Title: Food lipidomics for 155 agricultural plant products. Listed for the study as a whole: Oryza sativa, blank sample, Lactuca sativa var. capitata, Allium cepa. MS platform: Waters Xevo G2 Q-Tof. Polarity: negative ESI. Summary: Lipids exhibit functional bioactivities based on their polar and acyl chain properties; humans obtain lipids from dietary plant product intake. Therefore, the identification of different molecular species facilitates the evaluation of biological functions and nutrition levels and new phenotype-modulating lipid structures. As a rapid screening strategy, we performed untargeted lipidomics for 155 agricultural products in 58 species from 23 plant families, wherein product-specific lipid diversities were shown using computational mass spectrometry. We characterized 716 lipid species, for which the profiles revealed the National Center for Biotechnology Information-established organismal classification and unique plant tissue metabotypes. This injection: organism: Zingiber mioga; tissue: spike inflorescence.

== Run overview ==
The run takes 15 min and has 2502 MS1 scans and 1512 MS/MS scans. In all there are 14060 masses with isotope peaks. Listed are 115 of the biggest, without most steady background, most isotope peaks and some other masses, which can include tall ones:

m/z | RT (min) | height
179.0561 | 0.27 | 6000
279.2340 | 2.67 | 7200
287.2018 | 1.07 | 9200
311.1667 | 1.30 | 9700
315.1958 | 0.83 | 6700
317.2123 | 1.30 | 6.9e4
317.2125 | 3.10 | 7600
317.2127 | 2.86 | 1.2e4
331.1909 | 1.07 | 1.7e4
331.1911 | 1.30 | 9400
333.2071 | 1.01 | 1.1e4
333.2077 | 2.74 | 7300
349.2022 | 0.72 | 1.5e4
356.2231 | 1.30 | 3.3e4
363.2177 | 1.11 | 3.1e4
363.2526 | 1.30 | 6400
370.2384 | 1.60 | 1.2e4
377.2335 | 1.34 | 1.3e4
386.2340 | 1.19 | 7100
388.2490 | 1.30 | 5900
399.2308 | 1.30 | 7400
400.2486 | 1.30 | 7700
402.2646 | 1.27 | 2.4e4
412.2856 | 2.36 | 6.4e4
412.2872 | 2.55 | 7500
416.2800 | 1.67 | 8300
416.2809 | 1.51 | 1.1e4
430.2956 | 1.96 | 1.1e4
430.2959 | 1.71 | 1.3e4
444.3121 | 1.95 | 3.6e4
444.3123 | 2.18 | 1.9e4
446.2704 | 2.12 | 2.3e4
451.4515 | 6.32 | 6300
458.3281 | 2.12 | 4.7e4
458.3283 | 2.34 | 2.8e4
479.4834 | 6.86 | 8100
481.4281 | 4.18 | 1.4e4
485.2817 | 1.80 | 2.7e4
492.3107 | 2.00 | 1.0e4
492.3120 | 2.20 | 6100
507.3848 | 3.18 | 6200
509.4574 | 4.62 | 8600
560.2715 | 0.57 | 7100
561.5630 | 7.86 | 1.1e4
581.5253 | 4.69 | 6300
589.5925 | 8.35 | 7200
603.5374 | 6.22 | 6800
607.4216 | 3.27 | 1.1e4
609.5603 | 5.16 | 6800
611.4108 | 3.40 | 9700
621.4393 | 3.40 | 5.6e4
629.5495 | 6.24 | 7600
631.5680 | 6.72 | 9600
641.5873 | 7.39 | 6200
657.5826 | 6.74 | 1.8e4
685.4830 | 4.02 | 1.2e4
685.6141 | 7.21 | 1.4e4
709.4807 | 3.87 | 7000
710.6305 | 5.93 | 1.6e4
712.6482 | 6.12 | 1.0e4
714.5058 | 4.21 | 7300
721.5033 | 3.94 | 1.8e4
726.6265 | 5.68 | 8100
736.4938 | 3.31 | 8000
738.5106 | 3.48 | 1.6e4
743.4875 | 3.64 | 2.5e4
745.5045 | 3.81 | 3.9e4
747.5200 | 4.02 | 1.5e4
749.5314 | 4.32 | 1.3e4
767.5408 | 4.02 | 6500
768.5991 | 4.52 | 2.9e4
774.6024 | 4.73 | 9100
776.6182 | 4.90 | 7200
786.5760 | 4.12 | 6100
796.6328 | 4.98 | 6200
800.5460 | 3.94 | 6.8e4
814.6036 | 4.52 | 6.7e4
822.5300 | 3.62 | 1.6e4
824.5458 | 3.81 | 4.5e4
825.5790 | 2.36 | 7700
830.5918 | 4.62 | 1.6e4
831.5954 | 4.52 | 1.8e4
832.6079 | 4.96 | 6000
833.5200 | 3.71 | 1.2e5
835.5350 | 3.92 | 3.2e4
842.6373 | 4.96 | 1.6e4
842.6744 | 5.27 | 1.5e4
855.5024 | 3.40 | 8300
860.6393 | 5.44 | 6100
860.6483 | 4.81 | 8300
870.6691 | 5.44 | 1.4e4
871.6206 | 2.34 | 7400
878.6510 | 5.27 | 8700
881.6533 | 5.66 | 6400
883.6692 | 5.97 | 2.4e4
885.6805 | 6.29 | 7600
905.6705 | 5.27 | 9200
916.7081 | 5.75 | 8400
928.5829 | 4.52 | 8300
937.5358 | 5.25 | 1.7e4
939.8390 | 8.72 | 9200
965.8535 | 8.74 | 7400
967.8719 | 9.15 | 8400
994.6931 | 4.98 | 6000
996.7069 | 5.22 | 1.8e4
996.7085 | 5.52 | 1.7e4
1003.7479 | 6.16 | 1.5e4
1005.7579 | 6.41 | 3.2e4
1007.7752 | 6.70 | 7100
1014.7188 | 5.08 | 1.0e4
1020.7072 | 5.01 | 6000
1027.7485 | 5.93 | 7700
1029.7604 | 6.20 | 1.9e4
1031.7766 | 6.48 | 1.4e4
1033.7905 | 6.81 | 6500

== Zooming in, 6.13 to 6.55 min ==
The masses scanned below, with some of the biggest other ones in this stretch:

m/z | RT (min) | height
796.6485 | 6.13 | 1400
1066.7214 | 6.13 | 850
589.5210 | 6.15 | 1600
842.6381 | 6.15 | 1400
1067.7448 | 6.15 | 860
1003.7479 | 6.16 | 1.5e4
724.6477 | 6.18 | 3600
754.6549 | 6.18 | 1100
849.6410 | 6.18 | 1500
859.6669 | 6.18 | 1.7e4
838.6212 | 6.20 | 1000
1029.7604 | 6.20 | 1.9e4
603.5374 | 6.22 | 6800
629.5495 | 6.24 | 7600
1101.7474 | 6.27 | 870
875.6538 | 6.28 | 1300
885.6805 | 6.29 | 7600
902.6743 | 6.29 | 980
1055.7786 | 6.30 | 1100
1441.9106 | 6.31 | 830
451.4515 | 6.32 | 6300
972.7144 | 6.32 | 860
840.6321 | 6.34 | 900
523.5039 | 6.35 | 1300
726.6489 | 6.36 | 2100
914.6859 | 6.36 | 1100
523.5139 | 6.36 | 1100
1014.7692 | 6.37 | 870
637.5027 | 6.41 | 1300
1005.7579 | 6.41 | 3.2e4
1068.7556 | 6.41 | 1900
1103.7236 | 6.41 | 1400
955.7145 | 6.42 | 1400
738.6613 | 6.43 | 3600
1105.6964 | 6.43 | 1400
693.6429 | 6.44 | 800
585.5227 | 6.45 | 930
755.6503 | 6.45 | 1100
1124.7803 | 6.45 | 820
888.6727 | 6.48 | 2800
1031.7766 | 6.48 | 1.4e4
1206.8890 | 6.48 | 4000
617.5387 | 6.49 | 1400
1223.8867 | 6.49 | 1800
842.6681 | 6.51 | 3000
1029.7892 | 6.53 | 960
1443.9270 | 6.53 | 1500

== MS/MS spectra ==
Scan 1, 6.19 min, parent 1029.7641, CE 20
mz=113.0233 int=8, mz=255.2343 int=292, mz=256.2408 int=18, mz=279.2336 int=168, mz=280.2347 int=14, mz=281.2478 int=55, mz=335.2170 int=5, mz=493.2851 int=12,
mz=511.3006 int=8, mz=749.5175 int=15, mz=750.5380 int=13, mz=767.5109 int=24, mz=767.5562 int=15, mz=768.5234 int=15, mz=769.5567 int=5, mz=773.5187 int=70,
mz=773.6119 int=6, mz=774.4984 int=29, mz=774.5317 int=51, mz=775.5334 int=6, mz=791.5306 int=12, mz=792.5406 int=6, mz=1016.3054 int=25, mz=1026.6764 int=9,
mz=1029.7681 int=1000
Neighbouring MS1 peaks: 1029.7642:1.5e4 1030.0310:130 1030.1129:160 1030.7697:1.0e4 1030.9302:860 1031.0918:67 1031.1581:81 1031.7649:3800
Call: Ion formula probably C61H105O12-. Estimated probability 0.82.
Peak assignments:
255.2343 C16H31O2-
279.2336 C18H31O2-
281.2478 C18H33O2-
749.5175 C43H73O10-
773.5187 C45H73O10-
774.5317 C45H74O10-•
791.5306 C45H75O11-
1029.7681 C61H105O12- precursor

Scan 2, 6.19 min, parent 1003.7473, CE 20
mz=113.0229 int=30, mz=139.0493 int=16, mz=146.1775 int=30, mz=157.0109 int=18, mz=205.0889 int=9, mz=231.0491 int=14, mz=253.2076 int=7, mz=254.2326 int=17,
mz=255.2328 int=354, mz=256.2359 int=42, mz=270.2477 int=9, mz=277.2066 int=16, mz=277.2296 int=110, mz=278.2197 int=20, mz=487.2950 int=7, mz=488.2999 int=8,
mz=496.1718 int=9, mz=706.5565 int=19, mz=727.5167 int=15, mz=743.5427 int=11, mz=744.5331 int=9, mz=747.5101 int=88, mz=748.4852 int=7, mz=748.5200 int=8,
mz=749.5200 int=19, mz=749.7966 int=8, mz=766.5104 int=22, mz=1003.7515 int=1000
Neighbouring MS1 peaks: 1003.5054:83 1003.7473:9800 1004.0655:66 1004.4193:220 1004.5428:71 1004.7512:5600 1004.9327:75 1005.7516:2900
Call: Ion formula probably C59H103O12-. Estimated probability 0.51.
Peak assignments:
255.2328 C16H31O2-
727.5167 C44H71O8-
747.5101 C43H71O10-
749.5200 C43H73O10-
1003.7515 C59H103O12- precursor

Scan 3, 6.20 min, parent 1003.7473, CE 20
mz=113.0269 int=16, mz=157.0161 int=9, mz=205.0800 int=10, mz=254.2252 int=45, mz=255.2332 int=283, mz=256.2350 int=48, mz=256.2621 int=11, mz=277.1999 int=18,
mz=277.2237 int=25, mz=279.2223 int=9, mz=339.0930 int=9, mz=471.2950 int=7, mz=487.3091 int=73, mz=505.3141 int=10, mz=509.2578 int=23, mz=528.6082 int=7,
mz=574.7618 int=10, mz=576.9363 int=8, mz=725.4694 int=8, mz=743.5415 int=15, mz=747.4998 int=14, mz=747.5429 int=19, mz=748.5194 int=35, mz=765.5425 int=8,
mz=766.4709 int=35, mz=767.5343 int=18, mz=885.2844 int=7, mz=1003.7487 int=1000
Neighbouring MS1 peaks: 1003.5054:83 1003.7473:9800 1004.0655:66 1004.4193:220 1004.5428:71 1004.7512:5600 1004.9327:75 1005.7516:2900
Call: Ion formula probably C59H103O12-. Estimated probability 0.59.
Chance of each structure for C59H104O12 [M-H]-:
CCCCC=CCCCCCCCC(=O)OC(COC(=O)CCCCCCCCCCCCCCC)COC1OC(C(=O)O)C(O)C(O)C1OC(=O)CCCCCCCCCC=CCC=CCCCCC: 0.04
CCC=CCC=CCC=CCCCCCCCC(=O)OC1C(OCC(COC(=O)CCCCCCCCCCCCCCC)OC(=O)CCCCCCCCCCCCCCC)OC(C(=O)O)C(O)C1O: 0.04
CCC=CCC=CCC=CCCCCCCCC(=O)OCC(COC1OC(C(=O)O)C(O)C(O)C1OC(=O)CCCCCCCCCCCCCCC)OC(=O)CCCCCCCCCCCCCCC: 0.03
CCCCCC=CCC=CCCCCCCCC(=O)OCC(COC1OC(C(=O)O)C(O)C(O)C1OC(=O)CCCCCCCCCCCCCCC)OC(=O)CCCCCCCC=CCCCCCC: 0.03
CCCCCC=CCC=CCC=CCCCCCCCCC(=O)OC1C(OCC(COC(=O)CCCCCCCCCCCCCCC)OC(=O)CCCCCCCCCCC)OC(C(=O)O)C(O)C1O: 0.03
not listed: 0.83
Peak assignments:
255.2332 C16H31O2-
747.5429 C44H75O9-
767.5343 C43H75O11-
1003.7487 C59H103O12- precursor

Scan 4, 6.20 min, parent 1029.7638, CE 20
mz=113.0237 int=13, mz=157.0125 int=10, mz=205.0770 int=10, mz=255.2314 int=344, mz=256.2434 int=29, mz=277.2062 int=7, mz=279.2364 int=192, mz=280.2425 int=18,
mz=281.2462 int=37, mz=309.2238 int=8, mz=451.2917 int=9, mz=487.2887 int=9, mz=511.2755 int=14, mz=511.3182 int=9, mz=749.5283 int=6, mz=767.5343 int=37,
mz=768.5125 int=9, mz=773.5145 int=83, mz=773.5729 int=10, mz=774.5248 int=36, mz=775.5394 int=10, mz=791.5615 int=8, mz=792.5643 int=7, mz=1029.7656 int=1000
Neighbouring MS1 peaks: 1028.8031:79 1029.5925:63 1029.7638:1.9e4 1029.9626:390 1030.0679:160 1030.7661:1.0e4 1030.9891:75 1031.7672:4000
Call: Ion C61H105O12-, likely [M-H]- of C61H106O12; structure open. Estimated probability 0.80.
Chance of each structure for C61H106O12 [M-H]-:
CCCCCC=CCC=CCCCCCCCC(=O)OCC(COC1OC(C(=O)O)C(O)C(O)C1OC(=O)CCCCCCCC=CCC=CCCCCC)OC(=O)CCCCCCCCCCCCCCC: 0.25
CCCCCC=CCC=CCCCCCCCC(=O)OCC(COC1OC(C(=O)O)C(O)C(O)C1OC(=O)CCCCCCCCCCCCCCC)OC(=O)CCCCCCCC=CCC=CCCCCC: 0.24
not listed: 0.51
Peak assignments:
255.2314 C16H31O2-
511.2755 C23H43O12-
767.5343 C43H75O11-
774.5248 C45H74O10-•
1029.7656 C61H105O12- precursor

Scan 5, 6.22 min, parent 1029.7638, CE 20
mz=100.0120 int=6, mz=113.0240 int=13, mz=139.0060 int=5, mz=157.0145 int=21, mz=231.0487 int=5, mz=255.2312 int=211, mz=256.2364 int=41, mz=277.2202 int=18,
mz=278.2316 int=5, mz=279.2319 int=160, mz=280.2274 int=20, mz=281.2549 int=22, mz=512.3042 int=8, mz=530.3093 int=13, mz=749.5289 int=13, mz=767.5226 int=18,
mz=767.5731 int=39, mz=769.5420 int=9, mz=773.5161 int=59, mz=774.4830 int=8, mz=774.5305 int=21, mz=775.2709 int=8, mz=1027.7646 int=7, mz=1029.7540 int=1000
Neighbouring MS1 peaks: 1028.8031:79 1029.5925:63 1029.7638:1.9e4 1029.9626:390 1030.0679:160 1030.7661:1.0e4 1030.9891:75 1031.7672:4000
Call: Ion formula probably C61H105O12-. A better scan would help confirm this.

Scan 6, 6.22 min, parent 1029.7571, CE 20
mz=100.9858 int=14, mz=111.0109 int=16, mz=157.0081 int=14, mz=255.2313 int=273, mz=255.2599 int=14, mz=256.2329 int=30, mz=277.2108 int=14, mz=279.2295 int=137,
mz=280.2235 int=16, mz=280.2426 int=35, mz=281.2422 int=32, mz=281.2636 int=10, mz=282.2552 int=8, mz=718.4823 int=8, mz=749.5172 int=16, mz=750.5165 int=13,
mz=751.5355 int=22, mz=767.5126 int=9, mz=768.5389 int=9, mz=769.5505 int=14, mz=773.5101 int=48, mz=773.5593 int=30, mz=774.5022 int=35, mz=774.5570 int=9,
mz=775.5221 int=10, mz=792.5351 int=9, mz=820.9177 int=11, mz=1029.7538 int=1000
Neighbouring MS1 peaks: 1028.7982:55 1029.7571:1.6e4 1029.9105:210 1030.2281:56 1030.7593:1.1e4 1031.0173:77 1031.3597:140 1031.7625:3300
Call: Ion C61H105O12-, likely [M-H]- of C61H106O12; structure open. A better scan would help confirm this. Estimated probability 0.77.
Chance of each structure for C61H106O12 [M-H]-:
CCCCCC=CCC=CCCCCCCCC(=O)OCC(COC1OC(C(=O)O)C(O)C(O)C1OC(=O)CCCCCCCC=CCC=CCCCCC)OC(=O)CCCCCCCCCCCCCCC: 0.18
CCCCCC=CCC=CCCCCCCCC(=O)OCC(COC1OC(C(=O)O)C(O)C(O)C1OC(=O)CCCCCCCCCCCCCCC)OC(=O)CCCCCCCC=CCC=CCCCCC: 0.17
not listed: 0.65
Peak assignments:
255.2313 C16H31O2-
749.5172 C43H73O10-
751.5355 C43H75O10-
769.5505 C43H77O11-
773.5593 C46H77O9-
1029.7538 C61H105O12- precursor

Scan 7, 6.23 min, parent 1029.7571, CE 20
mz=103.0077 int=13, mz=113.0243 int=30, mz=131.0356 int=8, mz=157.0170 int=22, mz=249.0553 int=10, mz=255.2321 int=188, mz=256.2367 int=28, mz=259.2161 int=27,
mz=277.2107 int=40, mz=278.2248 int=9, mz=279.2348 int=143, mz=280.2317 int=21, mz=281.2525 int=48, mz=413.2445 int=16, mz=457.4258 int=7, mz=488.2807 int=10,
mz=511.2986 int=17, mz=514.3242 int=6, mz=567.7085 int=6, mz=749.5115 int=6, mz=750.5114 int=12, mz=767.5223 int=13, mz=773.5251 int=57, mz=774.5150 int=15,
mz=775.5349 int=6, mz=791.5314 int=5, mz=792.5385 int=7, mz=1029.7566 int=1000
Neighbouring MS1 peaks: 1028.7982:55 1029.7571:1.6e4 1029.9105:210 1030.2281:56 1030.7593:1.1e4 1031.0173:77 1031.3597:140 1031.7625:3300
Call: Ion C61H105O12-, likely [M-H]- of C61H106O12; structure open. Estimated probability 0.79.
Chance of each structure for C61H106O12 [M-H]-:
CCCCCC=CCC=CCCCCCCCC(=O)OCC(COC1OC(C(=O)O)C(O)C(O)C1OC(=O)CCCCCCCC=CCC=CCCCCC)OC(=O)CCCCCCCCCCCCCCC: 0.25
CCCCCC=CCC=CCCCCCCCC(=O)OCC(COC1OC(C(=O)O)C(O)C(O)C1OC(=O)CCCCCCCCCCCCCCC)OC(=O)CCCCCCCC=CCC=CCCCCC: 0.24
not listed: 0.51
Peak assignments:
113.0243 C5H5O3-
131.0356 C5H7O4-
249.0553 C16H9O3-
255.2321 C16H31O2-
279.2348 C18H31O2-
511.2986 C38H39O-
773.5251 C45H73O10-
1029.7566 C61H105O12- precursor

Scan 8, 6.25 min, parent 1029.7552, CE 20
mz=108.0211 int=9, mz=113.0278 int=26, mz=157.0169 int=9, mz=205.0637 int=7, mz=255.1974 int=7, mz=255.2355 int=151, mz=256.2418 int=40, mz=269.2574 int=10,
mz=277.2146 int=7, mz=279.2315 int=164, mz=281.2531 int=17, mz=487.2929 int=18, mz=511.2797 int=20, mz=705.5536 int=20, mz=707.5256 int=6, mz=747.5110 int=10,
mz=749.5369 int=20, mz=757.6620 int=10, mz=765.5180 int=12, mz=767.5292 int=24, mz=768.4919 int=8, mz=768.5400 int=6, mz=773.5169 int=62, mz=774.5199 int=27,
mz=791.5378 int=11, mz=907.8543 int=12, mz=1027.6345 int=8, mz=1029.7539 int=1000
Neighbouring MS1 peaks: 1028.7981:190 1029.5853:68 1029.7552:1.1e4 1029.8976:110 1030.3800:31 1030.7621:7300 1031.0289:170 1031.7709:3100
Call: Ion formula probably C61H105O12-. A better scan would help confirm this.

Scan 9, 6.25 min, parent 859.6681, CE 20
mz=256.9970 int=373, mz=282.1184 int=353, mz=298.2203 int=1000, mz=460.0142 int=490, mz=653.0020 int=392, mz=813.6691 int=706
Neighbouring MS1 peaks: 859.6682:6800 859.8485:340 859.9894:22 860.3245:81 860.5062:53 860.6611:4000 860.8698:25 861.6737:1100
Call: Ion formula probably C52H91O9-. Much of the strong signal is not assigned to this ion.

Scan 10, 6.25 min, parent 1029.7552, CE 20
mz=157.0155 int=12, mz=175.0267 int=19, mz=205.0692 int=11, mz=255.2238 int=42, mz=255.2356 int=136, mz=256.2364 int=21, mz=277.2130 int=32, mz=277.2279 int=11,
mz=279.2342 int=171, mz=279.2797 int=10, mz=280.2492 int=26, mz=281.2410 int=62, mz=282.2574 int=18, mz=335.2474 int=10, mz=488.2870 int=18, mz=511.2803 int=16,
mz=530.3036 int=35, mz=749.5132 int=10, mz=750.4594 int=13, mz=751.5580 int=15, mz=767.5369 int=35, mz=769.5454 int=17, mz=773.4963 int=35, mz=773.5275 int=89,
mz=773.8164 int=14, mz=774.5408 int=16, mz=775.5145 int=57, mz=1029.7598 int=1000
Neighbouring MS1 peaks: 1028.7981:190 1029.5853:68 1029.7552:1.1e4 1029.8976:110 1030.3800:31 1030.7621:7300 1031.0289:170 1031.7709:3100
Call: Ion formula probably C61H105O12-. A better scan would help confirm this.

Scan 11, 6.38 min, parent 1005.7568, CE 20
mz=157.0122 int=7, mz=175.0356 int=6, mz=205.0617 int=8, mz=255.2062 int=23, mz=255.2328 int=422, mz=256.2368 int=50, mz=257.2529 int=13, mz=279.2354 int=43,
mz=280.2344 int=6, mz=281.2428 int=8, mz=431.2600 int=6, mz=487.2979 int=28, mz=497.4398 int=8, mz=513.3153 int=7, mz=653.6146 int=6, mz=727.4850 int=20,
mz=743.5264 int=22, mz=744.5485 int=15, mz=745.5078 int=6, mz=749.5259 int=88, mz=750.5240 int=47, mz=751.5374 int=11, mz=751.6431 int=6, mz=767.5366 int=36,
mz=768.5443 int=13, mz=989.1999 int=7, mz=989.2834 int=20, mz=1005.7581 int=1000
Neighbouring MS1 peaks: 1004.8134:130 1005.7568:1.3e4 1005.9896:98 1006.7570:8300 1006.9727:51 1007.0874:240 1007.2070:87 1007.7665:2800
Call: Ion formula probably C59H105O12-. Estimated probability 0.69.
Peak assignments:
255.2328 C16H31O2-
487.2979 C36H39O-
749.5259 C43H73O10-
750.5240 C43H74O10-•
767.5366 C43H75O11-
1005.7581 C59H105O12- precursor

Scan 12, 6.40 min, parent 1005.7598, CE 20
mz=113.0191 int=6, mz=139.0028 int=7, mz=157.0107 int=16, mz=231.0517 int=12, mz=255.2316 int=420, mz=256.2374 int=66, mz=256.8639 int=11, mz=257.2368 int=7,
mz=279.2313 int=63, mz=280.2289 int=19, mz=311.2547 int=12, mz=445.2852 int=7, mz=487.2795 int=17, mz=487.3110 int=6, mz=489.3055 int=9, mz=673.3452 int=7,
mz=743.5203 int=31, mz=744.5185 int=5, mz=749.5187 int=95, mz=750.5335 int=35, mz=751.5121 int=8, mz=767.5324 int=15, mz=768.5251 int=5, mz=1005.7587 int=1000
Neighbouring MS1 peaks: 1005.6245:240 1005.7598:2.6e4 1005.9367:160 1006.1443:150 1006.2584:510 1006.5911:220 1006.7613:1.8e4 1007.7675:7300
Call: Ion formula probably C59H105O12-. Estimated probability 0.69.
Peak assignments:
255.2316 C16H31O2-
279.2313 C18H31O2-
749.5187 C43H73O10-
1005.7587 C59H105O12- precursor

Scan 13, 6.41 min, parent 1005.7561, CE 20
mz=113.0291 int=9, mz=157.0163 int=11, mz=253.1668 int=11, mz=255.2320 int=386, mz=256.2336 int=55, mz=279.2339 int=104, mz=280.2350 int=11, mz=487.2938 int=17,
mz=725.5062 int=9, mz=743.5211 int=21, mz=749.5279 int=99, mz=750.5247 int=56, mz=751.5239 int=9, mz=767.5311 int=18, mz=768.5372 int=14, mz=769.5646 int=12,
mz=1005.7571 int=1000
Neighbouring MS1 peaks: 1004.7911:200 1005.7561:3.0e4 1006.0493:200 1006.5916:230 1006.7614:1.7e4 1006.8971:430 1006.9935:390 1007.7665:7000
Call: Ion formula probably C59H105O12-. Estimated probability 0.69.
Peak assignments:
255.2320 C16H31O2-
279.2339 C18H31O2-
487.2938 C25H43O9-
750.5247 C43H74O10-•
767.5311 C43H75O11-
1005.7571 C59H105O12- precursor

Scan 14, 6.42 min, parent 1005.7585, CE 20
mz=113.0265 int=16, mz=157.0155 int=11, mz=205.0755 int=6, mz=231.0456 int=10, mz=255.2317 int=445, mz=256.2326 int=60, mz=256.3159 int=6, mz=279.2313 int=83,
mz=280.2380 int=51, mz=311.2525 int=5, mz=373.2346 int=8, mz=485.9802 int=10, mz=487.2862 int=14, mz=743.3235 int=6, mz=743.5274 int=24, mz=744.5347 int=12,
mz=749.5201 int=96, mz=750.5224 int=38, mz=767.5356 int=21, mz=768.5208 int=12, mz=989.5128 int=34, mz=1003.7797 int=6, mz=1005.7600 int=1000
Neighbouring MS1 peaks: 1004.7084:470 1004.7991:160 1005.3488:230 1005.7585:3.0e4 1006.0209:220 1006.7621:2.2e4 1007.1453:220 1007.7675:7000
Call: Ion formula probably C59H105O12-. Estimated probability 0.69.
Peak assignments:
255.2317 C16H31O2-
279.2313 C18H31O2-
743.5274 C41H75O11-
749.5201 C43H73O10-
767.5356 C43H75O11-
1005.7600 C59H105O12- precursor

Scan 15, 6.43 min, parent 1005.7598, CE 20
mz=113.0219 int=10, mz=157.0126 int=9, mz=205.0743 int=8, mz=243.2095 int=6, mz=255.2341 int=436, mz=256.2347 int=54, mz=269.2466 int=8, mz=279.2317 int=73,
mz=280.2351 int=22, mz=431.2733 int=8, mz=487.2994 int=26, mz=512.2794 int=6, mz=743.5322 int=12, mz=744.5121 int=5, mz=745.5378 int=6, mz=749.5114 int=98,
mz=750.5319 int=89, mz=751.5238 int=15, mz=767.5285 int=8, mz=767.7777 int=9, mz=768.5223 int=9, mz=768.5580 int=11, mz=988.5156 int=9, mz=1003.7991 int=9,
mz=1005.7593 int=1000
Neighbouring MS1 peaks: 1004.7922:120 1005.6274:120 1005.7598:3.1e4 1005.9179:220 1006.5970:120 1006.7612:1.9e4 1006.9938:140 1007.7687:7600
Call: Ion formula probably C59H105O12-. Estimated probability 0.69.
Peak assignments:
255.2341 C16H31O2-
279.2317 C18H31O2-
487.2994 C36H39O-
750.5319 C43H74O10-•
1005.7593 C59H105O12- precursor

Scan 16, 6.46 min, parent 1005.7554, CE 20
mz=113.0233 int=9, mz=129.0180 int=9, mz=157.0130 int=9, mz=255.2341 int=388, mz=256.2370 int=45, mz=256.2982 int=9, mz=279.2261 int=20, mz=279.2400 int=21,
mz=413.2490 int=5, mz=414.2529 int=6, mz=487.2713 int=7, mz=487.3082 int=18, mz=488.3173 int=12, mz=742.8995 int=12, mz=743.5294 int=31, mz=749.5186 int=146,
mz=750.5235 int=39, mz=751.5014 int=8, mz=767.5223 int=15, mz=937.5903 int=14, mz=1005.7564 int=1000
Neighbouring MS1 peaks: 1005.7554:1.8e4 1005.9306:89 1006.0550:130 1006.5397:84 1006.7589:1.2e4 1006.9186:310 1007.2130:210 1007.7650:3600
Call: Ion formula probably C59H105O12-. Estimated probability 0.69.
Peak assignments:
255.2341 C16H31O2-
487.3082 C29H43O6-
743.5294 C41H75O11-
749.5186 C43H73O10-
1005.7564 C59H105O12- precursor

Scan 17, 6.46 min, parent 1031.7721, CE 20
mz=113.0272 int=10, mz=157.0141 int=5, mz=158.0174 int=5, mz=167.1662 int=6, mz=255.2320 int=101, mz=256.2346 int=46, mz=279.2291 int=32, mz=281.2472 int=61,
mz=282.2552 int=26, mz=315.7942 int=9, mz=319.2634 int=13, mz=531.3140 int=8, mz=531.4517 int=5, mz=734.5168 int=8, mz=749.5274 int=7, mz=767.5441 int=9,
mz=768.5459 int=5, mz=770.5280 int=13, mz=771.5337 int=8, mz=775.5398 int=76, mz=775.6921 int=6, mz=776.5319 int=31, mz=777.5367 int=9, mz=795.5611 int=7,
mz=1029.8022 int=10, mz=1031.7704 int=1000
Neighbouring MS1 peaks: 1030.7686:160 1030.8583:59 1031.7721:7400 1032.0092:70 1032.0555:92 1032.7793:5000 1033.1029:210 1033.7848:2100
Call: Ion formula probably C61H107O12-. A better scan would help confirm this. Estimated probability 0.73.
Chance of each structure for C61H108O12 [M-H]-:
CCCCCC=CCC=CCCCCCCCC(=O)OCC(COC1OC(C(=O)O)C(O)C(O)C1OC(=O)CCCCCCCCCCCCCCC)OC(=O)CCCCCCCC=CCCCCCCCC: 0.12
CCCCCC=CCC=CCCCCCCCC(=O)OCC(COC1OC(C(=O)O)C(O)C(O)C1OC(=O)CCCCCCCC=CCCCCCCCC)OC(=O)CCCCCCCCCCCCCCC: 0.09
CCCCCC=CCC=CCCCCCCCC(=O)OC1C(OCC(COC(=O)CCCCCCCC=CCCCCCCCC)OC(=O)CCCCCCCCCCCCCCC)OC(C(=O)O)C(O)C1O: 0.05
not listed: 0.74
Peak assignments:
157.0141 C6H5O5-
255.2320 C16H31O2-
281.2472 C18H33O2-
319.2634 C21H35O2-
775.5398 C45H75O10-
775.6921 C53H91O3-
795.5611 C45H79O11-
1031.7704 C61H107O12- precursor

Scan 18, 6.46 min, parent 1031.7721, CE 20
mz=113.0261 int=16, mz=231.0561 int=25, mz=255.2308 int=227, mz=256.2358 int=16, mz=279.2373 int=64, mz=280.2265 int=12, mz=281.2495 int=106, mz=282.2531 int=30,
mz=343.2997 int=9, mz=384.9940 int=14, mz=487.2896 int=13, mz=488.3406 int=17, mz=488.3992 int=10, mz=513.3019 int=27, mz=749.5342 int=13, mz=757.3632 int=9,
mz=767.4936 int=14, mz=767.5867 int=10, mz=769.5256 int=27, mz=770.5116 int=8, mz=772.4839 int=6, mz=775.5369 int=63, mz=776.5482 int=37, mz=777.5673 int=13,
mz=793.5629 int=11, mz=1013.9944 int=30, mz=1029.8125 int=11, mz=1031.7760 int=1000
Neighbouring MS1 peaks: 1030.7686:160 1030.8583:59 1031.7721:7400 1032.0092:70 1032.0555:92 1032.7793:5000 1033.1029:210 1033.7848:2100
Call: Ion formula probably C61H107O12-. A better scan would help confirm this.

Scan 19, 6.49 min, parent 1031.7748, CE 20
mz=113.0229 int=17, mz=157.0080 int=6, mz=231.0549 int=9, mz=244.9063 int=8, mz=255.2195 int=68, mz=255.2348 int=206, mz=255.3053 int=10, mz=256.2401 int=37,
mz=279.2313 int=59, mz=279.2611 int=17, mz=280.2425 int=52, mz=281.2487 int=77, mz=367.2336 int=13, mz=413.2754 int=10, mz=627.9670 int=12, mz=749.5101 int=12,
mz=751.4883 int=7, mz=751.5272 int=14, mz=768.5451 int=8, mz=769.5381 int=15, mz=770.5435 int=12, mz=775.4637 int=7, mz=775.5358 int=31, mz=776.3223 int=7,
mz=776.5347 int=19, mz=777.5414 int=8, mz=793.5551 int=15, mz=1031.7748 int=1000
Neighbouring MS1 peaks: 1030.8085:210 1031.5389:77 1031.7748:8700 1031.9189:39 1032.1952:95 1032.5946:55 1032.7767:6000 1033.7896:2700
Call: Ion formula probably C61H107O12-.

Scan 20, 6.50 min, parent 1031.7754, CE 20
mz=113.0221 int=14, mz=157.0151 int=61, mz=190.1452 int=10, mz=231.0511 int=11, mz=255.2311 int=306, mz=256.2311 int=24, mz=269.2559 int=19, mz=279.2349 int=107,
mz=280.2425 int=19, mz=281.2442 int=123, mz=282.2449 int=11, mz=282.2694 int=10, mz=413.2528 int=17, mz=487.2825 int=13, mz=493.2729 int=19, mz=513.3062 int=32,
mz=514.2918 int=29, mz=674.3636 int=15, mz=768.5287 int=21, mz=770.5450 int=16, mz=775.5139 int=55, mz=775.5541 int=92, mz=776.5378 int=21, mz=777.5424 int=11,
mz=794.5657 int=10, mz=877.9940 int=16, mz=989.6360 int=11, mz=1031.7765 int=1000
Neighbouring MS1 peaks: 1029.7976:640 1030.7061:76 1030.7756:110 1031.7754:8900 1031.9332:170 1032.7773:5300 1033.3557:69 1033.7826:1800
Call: Ion formula probably C61H107O12-. A better scan would help confirm this.

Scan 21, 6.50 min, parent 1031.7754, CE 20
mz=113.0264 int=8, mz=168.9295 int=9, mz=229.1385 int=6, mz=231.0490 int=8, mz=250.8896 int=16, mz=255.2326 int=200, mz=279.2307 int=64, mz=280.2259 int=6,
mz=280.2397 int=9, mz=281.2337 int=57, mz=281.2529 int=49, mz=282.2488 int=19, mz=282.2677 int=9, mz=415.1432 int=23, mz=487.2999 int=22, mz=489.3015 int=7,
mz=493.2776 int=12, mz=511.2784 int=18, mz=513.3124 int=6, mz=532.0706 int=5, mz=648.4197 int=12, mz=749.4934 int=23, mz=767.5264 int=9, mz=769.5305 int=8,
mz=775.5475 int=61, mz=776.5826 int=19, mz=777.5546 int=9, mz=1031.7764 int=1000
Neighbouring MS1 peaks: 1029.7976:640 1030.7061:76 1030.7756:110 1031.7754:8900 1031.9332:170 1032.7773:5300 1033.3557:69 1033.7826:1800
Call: Ion formula probably C61H107O12-.

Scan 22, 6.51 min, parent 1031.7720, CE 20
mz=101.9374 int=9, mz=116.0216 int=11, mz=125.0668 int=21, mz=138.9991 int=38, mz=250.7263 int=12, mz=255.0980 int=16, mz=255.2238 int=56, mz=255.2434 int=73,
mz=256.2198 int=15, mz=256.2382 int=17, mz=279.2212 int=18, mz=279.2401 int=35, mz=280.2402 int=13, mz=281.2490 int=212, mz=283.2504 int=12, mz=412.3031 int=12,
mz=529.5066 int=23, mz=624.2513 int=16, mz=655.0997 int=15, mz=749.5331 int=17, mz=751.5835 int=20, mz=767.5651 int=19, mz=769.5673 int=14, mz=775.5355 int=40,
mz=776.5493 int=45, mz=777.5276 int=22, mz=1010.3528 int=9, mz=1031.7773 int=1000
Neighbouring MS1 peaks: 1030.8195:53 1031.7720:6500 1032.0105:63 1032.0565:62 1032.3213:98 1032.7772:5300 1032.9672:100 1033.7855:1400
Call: Ion formula probably C61H107O12-. A better scan would help confirm this. Estimated probability 0.73.
Chance of each structure for C61H108O12 [M-H]-:
CCCCCC=CCC=CCCCCCCCC(=O)OCC(COC1OC(C(=O)O)C(O)C(O)C1OC(=O)CCCCCCCCCCCCCCC)OC(=O)CCCCCCCC=CCCCCCCCC: 0.12
CCCCCC=CCC=CCCCCCCCC(=O)OCC(COC1OC(C(=O)O)C(O)C(O)C1OC(=O)CCCCCCCC=CCCCCCCCC)OC(=O)CCCCCCCCCCCCCCC: 0.09
CCCCCC=CCC=CCCCCCCCC(=O)OC1C(OCC(COC(=O)CCCCCCCC=CCCCCCCCC)OC(=O)CCCCCCCCCCCCCCC)OC(C(=O)O)C(O)C1O: 0.05
not listed: 0.74
Peak assignments:
281.2490 C18H33O2-
751.5835 C48H79O6-
767.5651 C44H79O10-
769.5673 C47H77O8-
775.5355 C45H75O10-
776.5493 C45H76O10-•
1031.7773 C61H107O12- precursor

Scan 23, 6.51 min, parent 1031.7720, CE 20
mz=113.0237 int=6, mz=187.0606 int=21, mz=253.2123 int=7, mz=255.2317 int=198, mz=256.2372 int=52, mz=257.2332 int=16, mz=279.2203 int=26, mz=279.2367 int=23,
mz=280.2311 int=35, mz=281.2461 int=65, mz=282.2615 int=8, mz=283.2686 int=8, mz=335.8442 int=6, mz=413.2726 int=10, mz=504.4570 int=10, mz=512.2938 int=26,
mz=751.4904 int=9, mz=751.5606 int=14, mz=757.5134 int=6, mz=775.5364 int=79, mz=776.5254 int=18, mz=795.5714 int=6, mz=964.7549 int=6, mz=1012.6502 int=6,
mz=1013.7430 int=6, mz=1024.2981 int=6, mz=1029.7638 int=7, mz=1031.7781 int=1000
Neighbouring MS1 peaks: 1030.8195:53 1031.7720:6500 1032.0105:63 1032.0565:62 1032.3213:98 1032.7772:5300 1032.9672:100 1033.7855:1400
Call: Ion formula probably C61H107O12-. A better scan would help confirm this. Estimated probability 0.73.
Peak assignments:
187.0606 C8H11O5-
255.2317 C16H31O2-
512.2938 C34H40O4-•
751.5606 C40H79O12-
775.5364 C45H75O10-
1031.7781 C61H107O12- precursor

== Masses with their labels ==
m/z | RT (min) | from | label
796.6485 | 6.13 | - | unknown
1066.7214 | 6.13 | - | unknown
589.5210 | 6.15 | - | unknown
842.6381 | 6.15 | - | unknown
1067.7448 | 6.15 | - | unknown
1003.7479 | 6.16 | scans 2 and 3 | tentatively C59H103O12-
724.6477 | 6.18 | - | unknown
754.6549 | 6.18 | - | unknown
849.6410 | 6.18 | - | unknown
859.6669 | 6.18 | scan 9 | tentatively C52H91O9- (the spectrum may be mixed)
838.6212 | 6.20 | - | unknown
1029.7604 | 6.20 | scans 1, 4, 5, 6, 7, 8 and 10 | probably C61H106O12 [M-H]-
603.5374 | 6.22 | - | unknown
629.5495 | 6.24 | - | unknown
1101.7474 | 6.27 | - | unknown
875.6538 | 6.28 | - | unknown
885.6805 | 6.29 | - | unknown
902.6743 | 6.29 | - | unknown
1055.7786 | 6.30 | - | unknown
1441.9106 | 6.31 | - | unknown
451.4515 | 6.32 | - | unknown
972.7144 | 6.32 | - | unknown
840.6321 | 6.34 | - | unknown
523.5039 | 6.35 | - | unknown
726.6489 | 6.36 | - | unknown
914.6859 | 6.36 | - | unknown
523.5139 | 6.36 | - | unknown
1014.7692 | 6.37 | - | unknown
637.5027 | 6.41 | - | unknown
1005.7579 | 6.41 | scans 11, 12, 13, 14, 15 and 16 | tentatively C59H105O12-
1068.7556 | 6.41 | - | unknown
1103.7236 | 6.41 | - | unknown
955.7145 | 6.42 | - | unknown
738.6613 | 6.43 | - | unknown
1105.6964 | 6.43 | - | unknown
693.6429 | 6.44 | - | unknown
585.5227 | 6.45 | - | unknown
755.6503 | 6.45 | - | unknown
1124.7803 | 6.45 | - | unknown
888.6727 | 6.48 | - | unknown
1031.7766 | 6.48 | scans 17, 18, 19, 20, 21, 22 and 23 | tentatively C61H107O12-
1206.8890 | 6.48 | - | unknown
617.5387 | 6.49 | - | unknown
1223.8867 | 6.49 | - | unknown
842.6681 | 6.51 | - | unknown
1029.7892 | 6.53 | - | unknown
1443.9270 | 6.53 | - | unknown